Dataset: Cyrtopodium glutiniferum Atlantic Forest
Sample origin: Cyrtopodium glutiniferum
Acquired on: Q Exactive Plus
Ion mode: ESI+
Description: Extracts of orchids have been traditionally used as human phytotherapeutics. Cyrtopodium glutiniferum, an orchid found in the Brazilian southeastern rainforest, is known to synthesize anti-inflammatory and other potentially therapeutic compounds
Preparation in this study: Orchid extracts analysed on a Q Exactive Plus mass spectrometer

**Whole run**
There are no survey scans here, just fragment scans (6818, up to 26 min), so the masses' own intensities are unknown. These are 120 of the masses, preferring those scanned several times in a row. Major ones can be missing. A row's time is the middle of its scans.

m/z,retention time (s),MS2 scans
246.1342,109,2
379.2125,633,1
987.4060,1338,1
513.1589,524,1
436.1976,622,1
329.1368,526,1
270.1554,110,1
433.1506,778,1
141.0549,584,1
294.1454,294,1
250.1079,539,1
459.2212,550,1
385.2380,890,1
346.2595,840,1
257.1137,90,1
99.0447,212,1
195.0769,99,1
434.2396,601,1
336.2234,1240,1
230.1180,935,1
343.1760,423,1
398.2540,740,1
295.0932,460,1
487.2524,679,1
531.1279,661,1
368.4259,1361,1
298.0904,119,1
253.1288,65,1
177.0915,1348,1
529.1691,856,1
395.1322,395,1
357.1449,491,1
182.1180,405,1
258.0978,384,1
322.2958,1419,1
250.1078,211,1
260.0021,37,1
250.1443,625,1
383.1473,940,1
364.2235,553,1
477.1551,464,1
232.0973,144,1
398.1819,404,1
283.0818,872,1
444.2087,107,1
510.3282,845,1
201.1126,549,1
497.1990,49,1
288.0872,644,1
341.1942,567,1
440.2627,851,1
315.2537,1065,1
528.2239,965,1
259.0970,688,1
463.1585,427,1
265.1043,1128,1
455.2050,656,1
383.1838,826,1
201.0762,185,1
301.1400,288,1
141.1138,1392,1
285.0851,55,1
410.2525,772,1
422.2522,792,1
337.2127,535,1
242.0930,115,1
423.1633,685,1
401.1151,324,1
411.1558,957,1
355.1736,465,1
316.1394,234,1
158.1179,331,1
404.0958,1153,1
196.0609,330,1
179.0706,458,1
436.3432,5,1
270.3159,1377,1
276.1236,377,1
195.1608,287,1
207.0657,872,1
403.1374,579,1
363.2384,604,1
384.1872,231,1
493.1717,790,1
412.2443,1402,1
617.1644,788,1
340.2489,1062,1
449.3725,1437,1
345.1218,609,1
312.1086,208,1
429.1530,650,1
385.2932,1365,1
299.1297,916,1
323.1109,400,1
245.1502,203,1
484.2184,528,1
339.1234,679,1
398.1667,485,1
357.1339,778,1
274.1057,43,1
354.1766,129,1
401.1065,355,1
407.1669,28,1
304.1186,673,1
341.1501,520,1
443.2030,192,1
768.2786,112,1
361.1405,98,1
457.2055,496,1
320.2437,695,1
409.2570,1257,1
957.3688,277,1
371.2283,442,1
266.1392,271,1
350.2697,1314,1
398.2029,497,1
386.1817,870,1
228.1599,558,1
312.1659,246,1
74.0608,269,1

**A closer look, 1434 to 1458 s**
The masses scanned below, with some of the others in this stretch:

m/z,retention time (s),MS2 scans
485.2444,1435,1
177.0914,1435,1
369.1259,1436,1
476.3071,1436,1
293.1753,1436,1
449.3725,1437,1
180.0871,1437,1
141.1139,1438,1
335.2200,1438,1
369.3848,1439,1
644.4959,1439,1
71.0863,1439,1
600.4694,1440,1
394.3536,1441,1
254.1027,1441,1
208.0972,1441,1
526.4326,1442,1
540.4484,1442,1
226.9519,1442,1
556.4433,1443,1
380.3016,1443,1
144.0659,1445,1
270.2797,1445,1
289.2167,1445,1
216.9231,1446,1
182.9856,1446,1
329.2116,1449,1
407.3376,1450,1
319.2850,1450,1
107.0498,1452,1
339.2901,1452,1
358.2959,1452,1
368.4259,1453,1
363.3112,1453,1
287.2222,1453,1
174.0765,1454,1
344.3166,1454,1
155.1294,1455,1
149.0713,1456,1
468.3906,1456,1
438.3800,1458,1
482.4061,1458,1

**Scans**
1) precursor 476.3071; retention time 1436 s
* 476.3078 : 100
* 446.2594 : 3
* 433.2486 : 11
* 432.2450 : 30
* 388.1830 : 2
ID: Likely formula C33H37N3 ([M+H]+, ion C33H38N3+).
Possible structures for C33H37N3 [M+H]+ (probability): CCN(CC)c1ccc(C(=C2C=CC(=Nc3ccccc3)C=C2)c2ccc(N(CC)CC)cc2)cc1 (in silico), p=14%; CCC1=C(CC)c2cc3[nH]c(cc4cc(cc5[nH]c(cc1n2)c(CC)c5C)C=CC=C4)c(C)c3CC, p=3%; not listed, p=83%
Peaks: 432.2450 C30H30N3+; 476.3078 precursor

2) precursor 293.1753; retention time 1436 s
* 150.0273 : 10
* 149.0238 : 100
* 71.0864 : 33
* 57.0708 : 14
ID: Likely formula C17H24O4 ([M+H]+, ion C17H25O4+). Class: Benzene and substituted derivatives.
Possible structures for C17H24O4 [M+H]+ (probability): monoisononyl phthalate, CC(C)CCCCCCOC(=O)c1ccccc1C(=O)O, p=18%; 2-nonoxycarbonylbenzoic acid, CCCCCCCCCOC(=O)c1ccccc1C(=O)O, p=17%; not listed, p=65%
Peaks: 57.0708 C4H9+; 71.0864 C5H11+; 149.0238 C8H5O3+

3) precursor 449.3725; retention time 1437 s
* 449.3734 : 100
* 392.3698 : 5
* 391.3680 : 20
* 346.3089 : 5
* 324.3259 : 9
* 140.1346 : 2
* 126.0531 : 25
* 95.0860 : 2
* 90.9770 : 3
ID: Tentatively carboxymethyl-dimethyl-[3-(octadecanoylamino)propyl]azanium, CCCCCCCCCCCCCCCCCC(=O)NCCC[N+](C)(C)CC(=O)[O-] or a related isomer (C25H50N2O3, [M+Na]+).
Peaks: 95.0860 C7H11+; 126.0531 C4H9NNaO2+; 346.3089 C21H41NNaO+; 391.3680 C23H48N2NaO+; 449.3734 precursor

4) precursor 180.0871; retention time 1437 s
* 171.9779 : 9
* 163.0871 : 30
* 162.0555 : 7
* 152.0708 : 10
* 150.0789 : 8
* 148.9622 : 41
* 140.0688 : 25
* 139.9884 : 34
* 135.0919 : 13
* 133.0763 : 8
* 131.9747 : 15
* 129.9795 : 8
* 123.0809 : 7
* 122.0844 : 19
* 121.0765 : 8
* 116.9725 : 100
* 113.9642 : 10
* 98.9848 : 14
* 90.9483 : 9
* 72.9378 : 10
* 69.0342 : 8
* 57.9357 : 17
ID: Ion formula probably C6H14NO5+. Some main peaks are unassigned, so the spectrum may be mixed.

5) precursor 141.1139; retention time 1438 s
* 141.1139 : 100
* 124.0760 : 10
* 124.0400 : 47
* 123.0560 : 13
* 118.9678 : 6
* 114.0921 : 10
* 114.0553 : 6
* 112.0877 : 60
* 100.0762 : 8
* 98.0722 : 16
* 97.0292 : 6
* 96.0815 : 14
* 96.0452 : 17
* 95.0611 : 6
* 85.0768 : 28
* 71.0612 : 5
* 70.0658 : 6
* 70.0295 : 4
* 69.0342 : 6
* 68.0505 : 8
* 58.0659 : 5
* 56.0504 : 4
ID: Likely formula C6H12N4 ([M+H]+, ion C6H13N4+).
Possible structures for C6H12N4 [M+H]+ (probability): Methenamine, C1N2CN3CN1CN(C2)C3, p=25%; 1,3,5,7-tetrazatricyclo[5.1.1.13,5]decane, C1N2CN1CN1CN(C1)C2, p=8%; not listed, p=67%
Peaks: 56.0504 C3H6N+; 58.0659 C3H8N+; 68.0505 C4H6N+; 70.0658 C4H8N+; 71.0612 C3H7N2+; 85.0768 C4H9N2+; 95.0611 C5H7N2+; 98.0722 C4H8N3+; 112.0877 C5H10N3+; 141.1139 precursor

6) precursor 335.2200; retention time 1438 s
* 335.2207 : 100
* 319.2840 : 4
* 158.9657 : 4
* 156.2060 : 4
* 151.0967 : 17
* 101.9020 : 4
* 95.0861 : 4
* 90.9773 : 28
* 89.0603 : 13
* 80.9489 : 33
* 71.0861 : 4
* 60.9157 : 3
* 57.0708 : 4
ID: Ion formula probably C18H32NaO4+. The call may need more than this one scan.

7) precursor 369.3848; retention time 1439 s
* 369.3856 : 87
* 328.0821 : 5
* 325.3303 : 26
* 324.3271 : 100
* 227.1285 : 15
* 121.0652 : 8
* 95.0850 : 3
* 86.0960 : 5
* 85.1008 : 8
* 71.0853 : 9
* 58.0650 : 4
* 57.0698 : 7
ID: Tentatively Stearamidopropyl dimethylamine, CCCCCCCCCCCCCCCCCC(=O)NCCCN(C)C or a related isomer (C23H48N2O, [M+H]+). Class: Fatty Acyls.
Peaks: 57.0698 C4H9+; 71.0853 C5H11+; 85.1008 C6H13+; 86.0960 C5H12N+; 324.3271 C21H42NO+; 369.3856 precursor

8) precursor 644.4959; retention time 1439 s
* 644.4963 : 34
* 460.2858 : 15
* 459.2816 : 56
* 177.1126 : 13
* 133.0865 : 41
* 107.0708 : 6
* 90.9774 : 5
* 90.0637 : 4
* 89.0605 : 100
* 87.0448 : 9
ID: Likely formula C32H66O11 ([M+NH4]+, ion C32H70NO11+).
Possible structures for C32H66O11 [M+NH4]+ (probability): CCCCCCCCCCCCOCCOCCOCCOCCOCCOCCOCCOCCOCCOCCO, p=37%; CC(C)CC(C)CC(CC(C)C)OCCOCCOCCOCCOCCOCCOCCOCCOCCOCCO, p=6%; CCCCCCCCCCC(C)OCCOCCOCCOCCOCCOCCOCCOCCOCCOCCO (in silico), p=4%; not listed, p=53%
Peaks: 87.0448 C4H7O2+; 89.0605 C4H9O2+; 107.0708 C4H11O3+; 133.0865 C6H13O3+; 177.1126 C8H17O4+; 459.2816 C20H43O11+; 644.4963 precursor

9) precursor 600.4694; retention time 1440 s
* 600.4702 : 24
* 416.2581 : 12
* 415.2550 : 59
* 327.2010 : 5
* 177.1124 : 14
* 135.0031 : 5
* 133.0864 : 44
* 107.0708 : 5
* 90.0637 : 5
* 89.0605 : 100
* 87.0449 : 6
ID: Likely Polidocanol, CCCCCCCCCCCCOCCOCCOCCOCCOCCOCCOCCOCCOCCO or a close isomer (C30H62O10, [M+NH4]+). Class: Organooxygen compounds.
Peaks: 87.0449 C4H7O2+; 89.0605 C4H9O2+; 107.0708 C4H11O3+; 133.0864 C6H13O3+; 177.1124 C8H17O4+; 415.2550 C18H39O10+; 600.4702 precursor

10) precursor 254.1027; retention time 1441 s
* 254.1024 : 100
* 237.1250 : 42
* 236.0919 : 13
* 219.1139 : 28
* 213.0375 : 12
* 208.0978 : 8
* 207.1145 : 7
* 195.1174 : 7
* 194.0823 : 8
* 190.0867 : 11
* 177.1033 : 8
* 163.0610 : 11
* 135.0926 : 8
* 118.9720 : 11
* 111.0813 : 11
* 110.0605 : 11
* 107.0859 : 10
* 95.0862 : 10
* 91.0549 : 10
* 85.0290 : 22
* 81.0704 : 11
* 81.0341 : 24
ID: Likely formula C12H15NO5 ([M+H]+, ion C12H16NO5+). A better scan would help confirm this.
Peaks: 81.0341 C5H5O+; 81.0704 C6H9+; 85.0290 C4H5O2+; 91.0549 C7H7+; 95.0862 C7H11+; 107.0859 C8H11+; 110.0605 C6H8NO+; 111.0813 C7H11O+; 163.0610 C6H11O5+; 190.0867 C11H12NO2+; 194.0823 C10H12NO3+; 208.0978 C11H14NO3+; 254.1024 precursor

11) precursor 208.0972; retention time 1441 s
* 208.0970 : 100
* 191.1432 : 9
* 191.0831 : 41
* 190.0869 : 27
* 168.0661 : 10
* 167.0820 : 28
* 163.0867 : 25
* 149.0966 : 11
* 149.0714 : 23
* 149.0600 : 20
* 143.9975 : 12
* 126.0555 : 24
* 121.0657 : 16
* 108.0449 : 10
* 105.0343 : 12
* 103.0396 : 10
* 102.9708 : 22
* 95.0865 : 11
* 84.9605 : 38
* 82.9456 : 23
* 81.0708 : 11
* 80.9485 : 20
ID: Ion formula probably C11H14NO3+. The call may need more than this one scan.

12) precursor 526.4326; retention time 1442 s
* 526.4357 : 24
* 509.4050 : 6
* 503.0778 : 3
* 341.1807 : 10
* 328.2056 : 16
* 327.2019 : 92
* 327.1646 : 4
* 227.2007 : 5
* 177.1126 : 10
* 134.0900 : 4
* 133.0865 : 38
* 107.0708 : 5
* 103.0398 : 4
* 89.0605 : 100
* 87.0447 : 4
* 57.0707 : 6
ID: Likely formula C27H56O8 ([M+NH4]+, ion C27H60NO8+). Class: Organooxygen compounds.
Possible structures for C27H56O8 [M+NH4]+ (probability): CCCCCCCCCCCCCOCCOCCOCCOCCOCCOCCOCCO, p=12%; CCCCCCCCCCCC(C)OCCOCCOCCOCCOCCOCCOCCO (in silico), p=6%; not listed, p=82%
Peaks: 57.0707 C4H9+; 103.0398 C4H7O3+; 107.0708 C4H11O3+; 526.4357 precursor

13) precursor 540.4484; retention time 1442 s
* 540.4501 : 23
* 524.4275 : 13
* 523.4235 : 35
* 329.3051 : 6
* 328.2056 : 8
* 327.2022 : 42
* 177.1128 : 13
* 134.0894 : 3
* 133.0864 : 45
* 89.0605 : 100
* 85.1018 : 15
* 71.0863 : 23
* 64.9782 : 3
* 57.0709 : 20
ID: Tentatively CCCCCCCCCCCCCCOCCOCCOCCOCCOCCOCCOCCO or a related isomer (C28H58O8, [M+NH4]+).
Peaks: 57.0709 C4H9+; 71.0863 C5H11+; 85.1018 C6H13+; 327.2022 C14H31O8+; 523.4235 C28H59O8+; 540.4501 precursor

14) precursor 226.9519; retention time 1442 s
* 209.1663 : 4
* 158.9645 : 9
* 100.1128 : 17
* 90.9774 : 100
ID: Likely salt cluster ion.

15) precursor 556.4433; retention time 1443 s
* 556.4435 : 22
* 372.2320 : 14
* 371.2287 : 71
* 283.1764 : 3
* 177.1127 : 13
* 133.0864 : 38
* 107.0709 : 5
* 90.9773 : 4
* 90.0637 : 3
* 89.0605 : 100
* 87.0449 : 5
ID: Likely Octaethylene glycol monododecyl ether, CCCCCCCCCCCCOCCOCCOCCOCCOCCOCCOCCOCCO or a close isomer (C28H58O9, [M+NH4]+).
Peaks: 87.0449 C4H7O2+; 89.0605 C4H9O2+; 107.0709 C4H11O3+; 133.0864 C6H13O3+; 177.1127 C8H17O4+; 371.2287 C16H35O9+; 556.4435 precursor

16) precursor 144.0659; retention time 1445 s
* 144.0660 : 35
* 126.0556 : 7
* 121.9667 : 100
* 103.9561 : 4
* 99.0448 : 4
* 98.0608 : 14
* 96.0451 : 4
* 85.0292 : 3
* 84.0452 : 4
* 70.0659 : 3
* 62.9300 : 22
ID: Ion formula C6H10NO3+; adduct and structure open. Possibly formed in the source. Some main peaks are unassigned, so the spectrum may be mixed.

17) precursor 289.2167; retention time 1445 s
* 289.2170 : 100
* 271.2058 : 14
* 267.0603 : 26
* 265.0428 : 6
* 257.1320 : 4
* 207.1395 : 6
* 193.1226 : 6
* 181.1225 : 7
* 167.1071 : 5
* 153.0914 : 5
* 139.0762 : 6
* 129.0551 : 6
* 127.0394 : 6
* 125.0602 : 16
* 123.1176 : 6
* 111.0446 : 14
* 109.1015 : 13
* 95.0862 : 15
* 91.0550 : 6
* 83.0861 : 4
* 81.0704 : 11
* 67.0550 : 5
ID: Ion formula C19H29O2+; adduct and structure open.
Possible structures for C19H28O2 [M+H]+ (probability): CC12CCCC1C1CCC3CC(=O)C=C(O)C3(C)C1CC2, p=14%; not listed, p=86%
Peaks: 67.0550 C5H7+; 81.0704 C6H9+; 83.0861 C6H11+; 91.0550 C7H7+; 95.0862 C7H11+; 109.1015 C8H13+; 111.0446 C6H7O2+; 123.1176 C9H15+; 125.0602 C7H9O2+; 139.0762 C8H11O2+; 153.0914 C9H13O2+; 167.1071 C10H15O2+; 181.1225 C11H17O2+; 193.1226 C12H17O2+; 207.1395 C13H19O2+; 289.2170 precursor

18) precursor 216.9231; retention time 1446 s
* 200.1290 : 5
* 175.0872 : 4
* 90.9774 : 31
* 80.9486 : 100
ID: Reads as salt cluster ion (C2H2O4ClNa4+).

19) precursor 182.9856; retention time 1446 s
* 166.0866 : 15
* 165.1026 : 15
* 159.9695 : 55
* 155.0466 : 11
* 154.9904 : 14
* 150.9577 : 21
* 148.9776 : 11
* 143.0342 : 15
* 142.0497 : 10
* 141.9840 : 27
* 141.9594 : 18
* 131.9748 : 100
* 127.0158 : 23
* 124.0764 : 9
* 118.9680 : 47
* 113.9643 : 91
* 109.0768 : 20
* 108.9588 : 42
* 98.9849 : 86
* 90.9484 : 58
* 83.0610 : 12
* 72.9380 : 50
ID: Mass differences fit CO to 154.9904.

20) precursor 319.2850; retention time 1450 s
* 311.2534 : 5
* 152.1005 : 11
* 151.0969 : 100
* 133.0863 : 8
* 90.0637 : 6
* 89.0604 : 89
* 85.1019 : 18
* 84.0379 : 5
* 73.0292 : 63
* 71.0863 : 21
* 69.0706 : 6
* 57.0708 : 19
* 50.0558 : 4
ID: Likely formula C18H38O4 ([M+H]+, ion C18H39O4+).
Peaks: 57.0708 C4H9+; 69.0706 C5H9+; 71.0863 C5H11+; 73.0292 C3H5O2+; 85.1019 C6H13+; 151.0969 C6H15O4+

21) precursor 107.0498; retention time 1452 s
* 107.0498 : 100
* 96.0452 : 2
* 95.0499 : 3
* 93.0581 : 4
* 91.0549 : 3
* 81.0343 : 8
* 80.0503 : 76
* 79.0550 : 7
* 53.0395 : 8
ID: Ion formula C7H7O+; adduct and structure open.

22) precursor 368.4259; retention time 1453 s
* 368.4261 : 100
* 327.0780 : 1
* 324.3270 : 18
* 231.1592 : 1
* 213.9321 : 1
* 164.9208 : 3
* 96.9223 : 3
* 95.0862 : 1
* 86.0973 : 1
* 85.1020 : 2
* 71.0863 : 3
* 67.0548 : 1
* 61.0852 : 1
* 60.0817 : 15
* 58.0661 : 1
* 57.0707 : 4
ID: Ion formula probably C25H54N+.
Possible structures for C25H54N [M]+ (probability): docosyl(trimethyl)azanium, CCCCCCCCCCCCCCCCCCCCCC[N+](C)(C)C, p=51%; not listed, p=49%
Peaks: 57.0707 C4H9+; 58.0661 C3H8N+; 60.0817 C3H10N+; 71.0863 C5H11+; 85.1020 C6H13+; 86.0973 C5H12N+; 368.4261 precursor

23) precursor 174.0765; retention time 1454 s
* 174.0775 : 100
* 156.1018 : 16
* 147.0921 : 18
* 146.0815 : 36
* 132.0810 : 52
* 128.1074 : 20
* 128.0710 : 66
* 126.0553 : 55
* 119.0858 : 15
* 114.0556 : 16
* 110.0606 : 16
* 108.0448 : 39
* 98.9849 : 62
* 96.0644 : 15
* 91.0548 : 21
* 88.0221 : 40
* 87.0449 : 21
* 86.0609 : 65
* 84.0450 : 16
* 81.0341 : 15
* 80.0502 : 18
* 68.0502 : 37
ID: Ion formula probably C7H12NO4+.
Peaks: 68.0502 C4H6N+; 80.0502 C5H6N+; 81.0341 C5H5O+; 84.0450 C4H6NO+; 86.0609 C4H8NO+; 87.0449 C4H7O2+; 108.0448 C6H6NO+; 110.0606 C6H8NO+; 114.0556 C5H8NO2+; 126.0553 C6H8NO2+; 128.0710 C6H10NO2+; 146.0815 C6H12NO3+; 174.0775 precursor

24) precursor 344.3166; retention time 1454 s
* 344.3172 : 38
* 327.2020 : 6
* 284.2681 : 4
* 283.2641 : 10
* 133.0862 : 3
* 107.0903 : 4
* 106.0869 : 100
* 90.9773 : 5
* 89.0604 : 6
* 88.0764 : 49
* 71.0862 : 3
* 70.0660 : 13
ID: Likely N,N-bis(2-hydroxyethyl)hexadecanamide, CCCCCCCCCCCCCCCC(=O)N(CCO)CCO or a close isomer (C20H41NO3, [M+H]+). Class: Fatty Acyls.
Peaks: 70.0660 C4H8N+; 88.0764 C4H10NO+; 106.0869 C4H12NO2+; 283.2641 C18H35O2+; 344.3172 precursor

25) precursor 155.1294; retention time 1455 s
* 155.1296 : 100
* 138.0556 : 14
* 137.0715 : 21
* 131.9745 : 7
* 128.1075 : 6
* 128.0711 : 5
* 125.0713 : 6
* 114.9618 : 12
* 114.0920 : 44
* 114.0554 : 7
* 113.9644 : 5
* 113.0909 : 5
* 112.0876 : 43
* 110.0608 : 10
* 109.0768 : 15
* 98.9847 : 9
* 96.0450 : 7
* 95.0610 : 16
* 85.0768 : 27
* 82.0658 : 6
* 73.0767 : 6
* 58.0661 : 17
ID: Likely formula C7H14N4 ([M+H]+, ion C7H15N4+).

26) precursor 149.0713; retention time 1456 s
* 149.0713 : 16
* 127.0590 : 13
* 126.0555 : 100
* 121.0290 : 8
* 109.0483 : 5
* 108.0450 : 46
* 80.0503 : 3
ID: Ion formula probably C8H9N2O+. Some main peaks are unassigned, so the spectrum may be mixed.

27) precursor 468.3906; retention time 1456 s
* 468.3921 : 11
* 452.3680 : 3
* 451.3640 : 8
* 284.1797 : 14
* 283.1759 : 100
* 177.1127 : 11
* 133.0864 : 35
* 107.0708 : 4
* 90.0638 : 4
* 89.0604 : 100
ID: Likely formula C24H50O7 ([M+NH4]+, ion C24H54NO7+). Class: Organooxygen compounds.
Possible structures for C24H50O7 [M+NH4]+ (probability): Hexaethylene glycol monododecyl ether, CCCCCCCCCCCCOCCOCCOCCOCCOCCOCCO, p=19%; CCCCCCCCCCC(C)OCCOCCOCCOCCOCCOCCO (in silico), p=6%; CCCCCCCC(CCCC)OCCOCCOCCOCCOCCOCCO, p=6%; CCCCCCCCCC(CC)OCCOCCOCCOCCOCCOCCO (in silico), p=3%; not listed, p=66%
Peaks: 283.1759 C12H27O7+; 468.3921 precursor

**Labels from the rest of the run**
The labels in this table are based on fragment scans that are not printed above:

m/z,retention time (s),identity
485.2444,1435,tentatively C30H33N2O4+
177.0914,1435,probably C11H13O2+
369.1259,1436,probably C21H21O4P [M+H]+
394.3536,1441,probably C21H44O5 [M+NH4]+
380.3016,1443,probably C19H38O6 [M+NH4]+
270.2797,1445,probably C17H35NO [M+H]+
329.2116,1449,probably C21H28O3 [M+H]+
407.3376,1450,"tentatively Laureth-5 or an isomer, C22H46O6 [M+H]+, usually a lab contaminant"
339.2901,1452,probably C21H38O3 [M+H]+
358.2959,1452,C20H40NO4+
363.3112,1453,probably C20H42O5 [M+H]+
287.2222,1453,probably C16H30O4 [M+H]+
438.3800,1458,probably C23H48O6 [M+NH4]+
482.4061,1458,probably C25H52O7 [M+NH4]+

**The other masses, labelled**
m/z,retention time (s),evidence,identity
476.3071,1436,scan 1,probably C33H37N3 [M+H]+
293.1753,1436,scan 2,probably C17H24O4 [M+H]+
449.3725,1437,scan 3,"tentatively carboxymethyl-dimethyl-[3-(octadecanoylamino)propyl]azanium or an isomer, C25H50N2O3 [M+Na]+, usually a lab contaminant"
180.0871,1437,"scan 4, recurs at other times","tentatively C6H14NO5+ (the spectrum may be mixed) (perhaps background, or a peak's tail)"
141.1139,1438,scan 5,probably C6H12N4 [M+H]+
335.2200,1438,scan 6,tentatively C18H32NaO4+
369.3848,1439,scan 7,"tentatively Stearamidopropyl dimethylamine or an isomer, C23H48N2O [M+H]+, usually a lab contaminant"
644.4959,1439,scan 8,probably C32H66O11 [M+NH4]+
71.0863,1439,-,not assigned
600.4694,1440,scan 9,"likely Polidocanol or an isomer, C30H62O10 [M+NH4]+, usually a lab contaminant"
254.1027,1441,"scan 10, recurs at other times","probably C12H15NO5 [M+H]+ (perhaps background, or a peak's tail)"
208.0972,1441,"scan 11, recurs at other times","tentatively C11H14NO3+ (perhaps background, or a peak's tail)"
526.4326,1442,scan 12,probably C27H56O8 [M+NH4]+
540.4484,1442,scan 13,"tentatively CCCCCCCCCCCCCCOCCOCCOCCOCCOCCOCCOCCO or an isomer, C28H58O8 [M+NH4]+, usually a lab contaminant"
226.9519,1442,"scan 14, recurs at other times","probably a salt cluster ion (perhaps background, or a peak's tail)"
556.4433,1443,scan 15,"likely Octaethylene glycol monododecyl ether or an isomer, C28H58O9 [M+NH4]+, usually a lab contaminant"
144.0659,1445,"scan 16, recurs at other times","probably C6H10NO3+ (the spectrum may be mixed) (perhaps background, or a peak's tail)"
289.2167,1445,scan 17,C19H29O2+
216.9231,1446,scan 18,probably a salt cluster ion
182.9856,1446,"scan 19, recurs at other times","not assigned (perhaps background, or a peak's tail)"
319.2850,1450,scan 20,probably C18H38O4 [M+H]+
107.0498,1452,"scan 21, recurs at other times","probably C7H7O+ (perhaps background, or a peak's tail)"
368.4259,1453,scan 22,tentatively C25H54N+
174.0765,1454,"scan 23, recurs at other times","tentatively C7H12NO4+ (perhaps background, or a peak's tail)"
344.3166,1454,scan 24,"likely N,N-bis(2-hydroxyethyl)hexadecanamide or an isomer, C20H41NO3 [M+H]+, usually a lab contaminant"
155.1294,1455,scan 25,probably C7H14N4 [M+H]+
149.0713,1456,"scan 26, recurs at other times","tentatively C8H9N2O+ (the spectrum may be mixed) (perhaps background, or a peak's tail)"
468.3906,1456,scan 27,probably C24H50O7 [M+NH4]+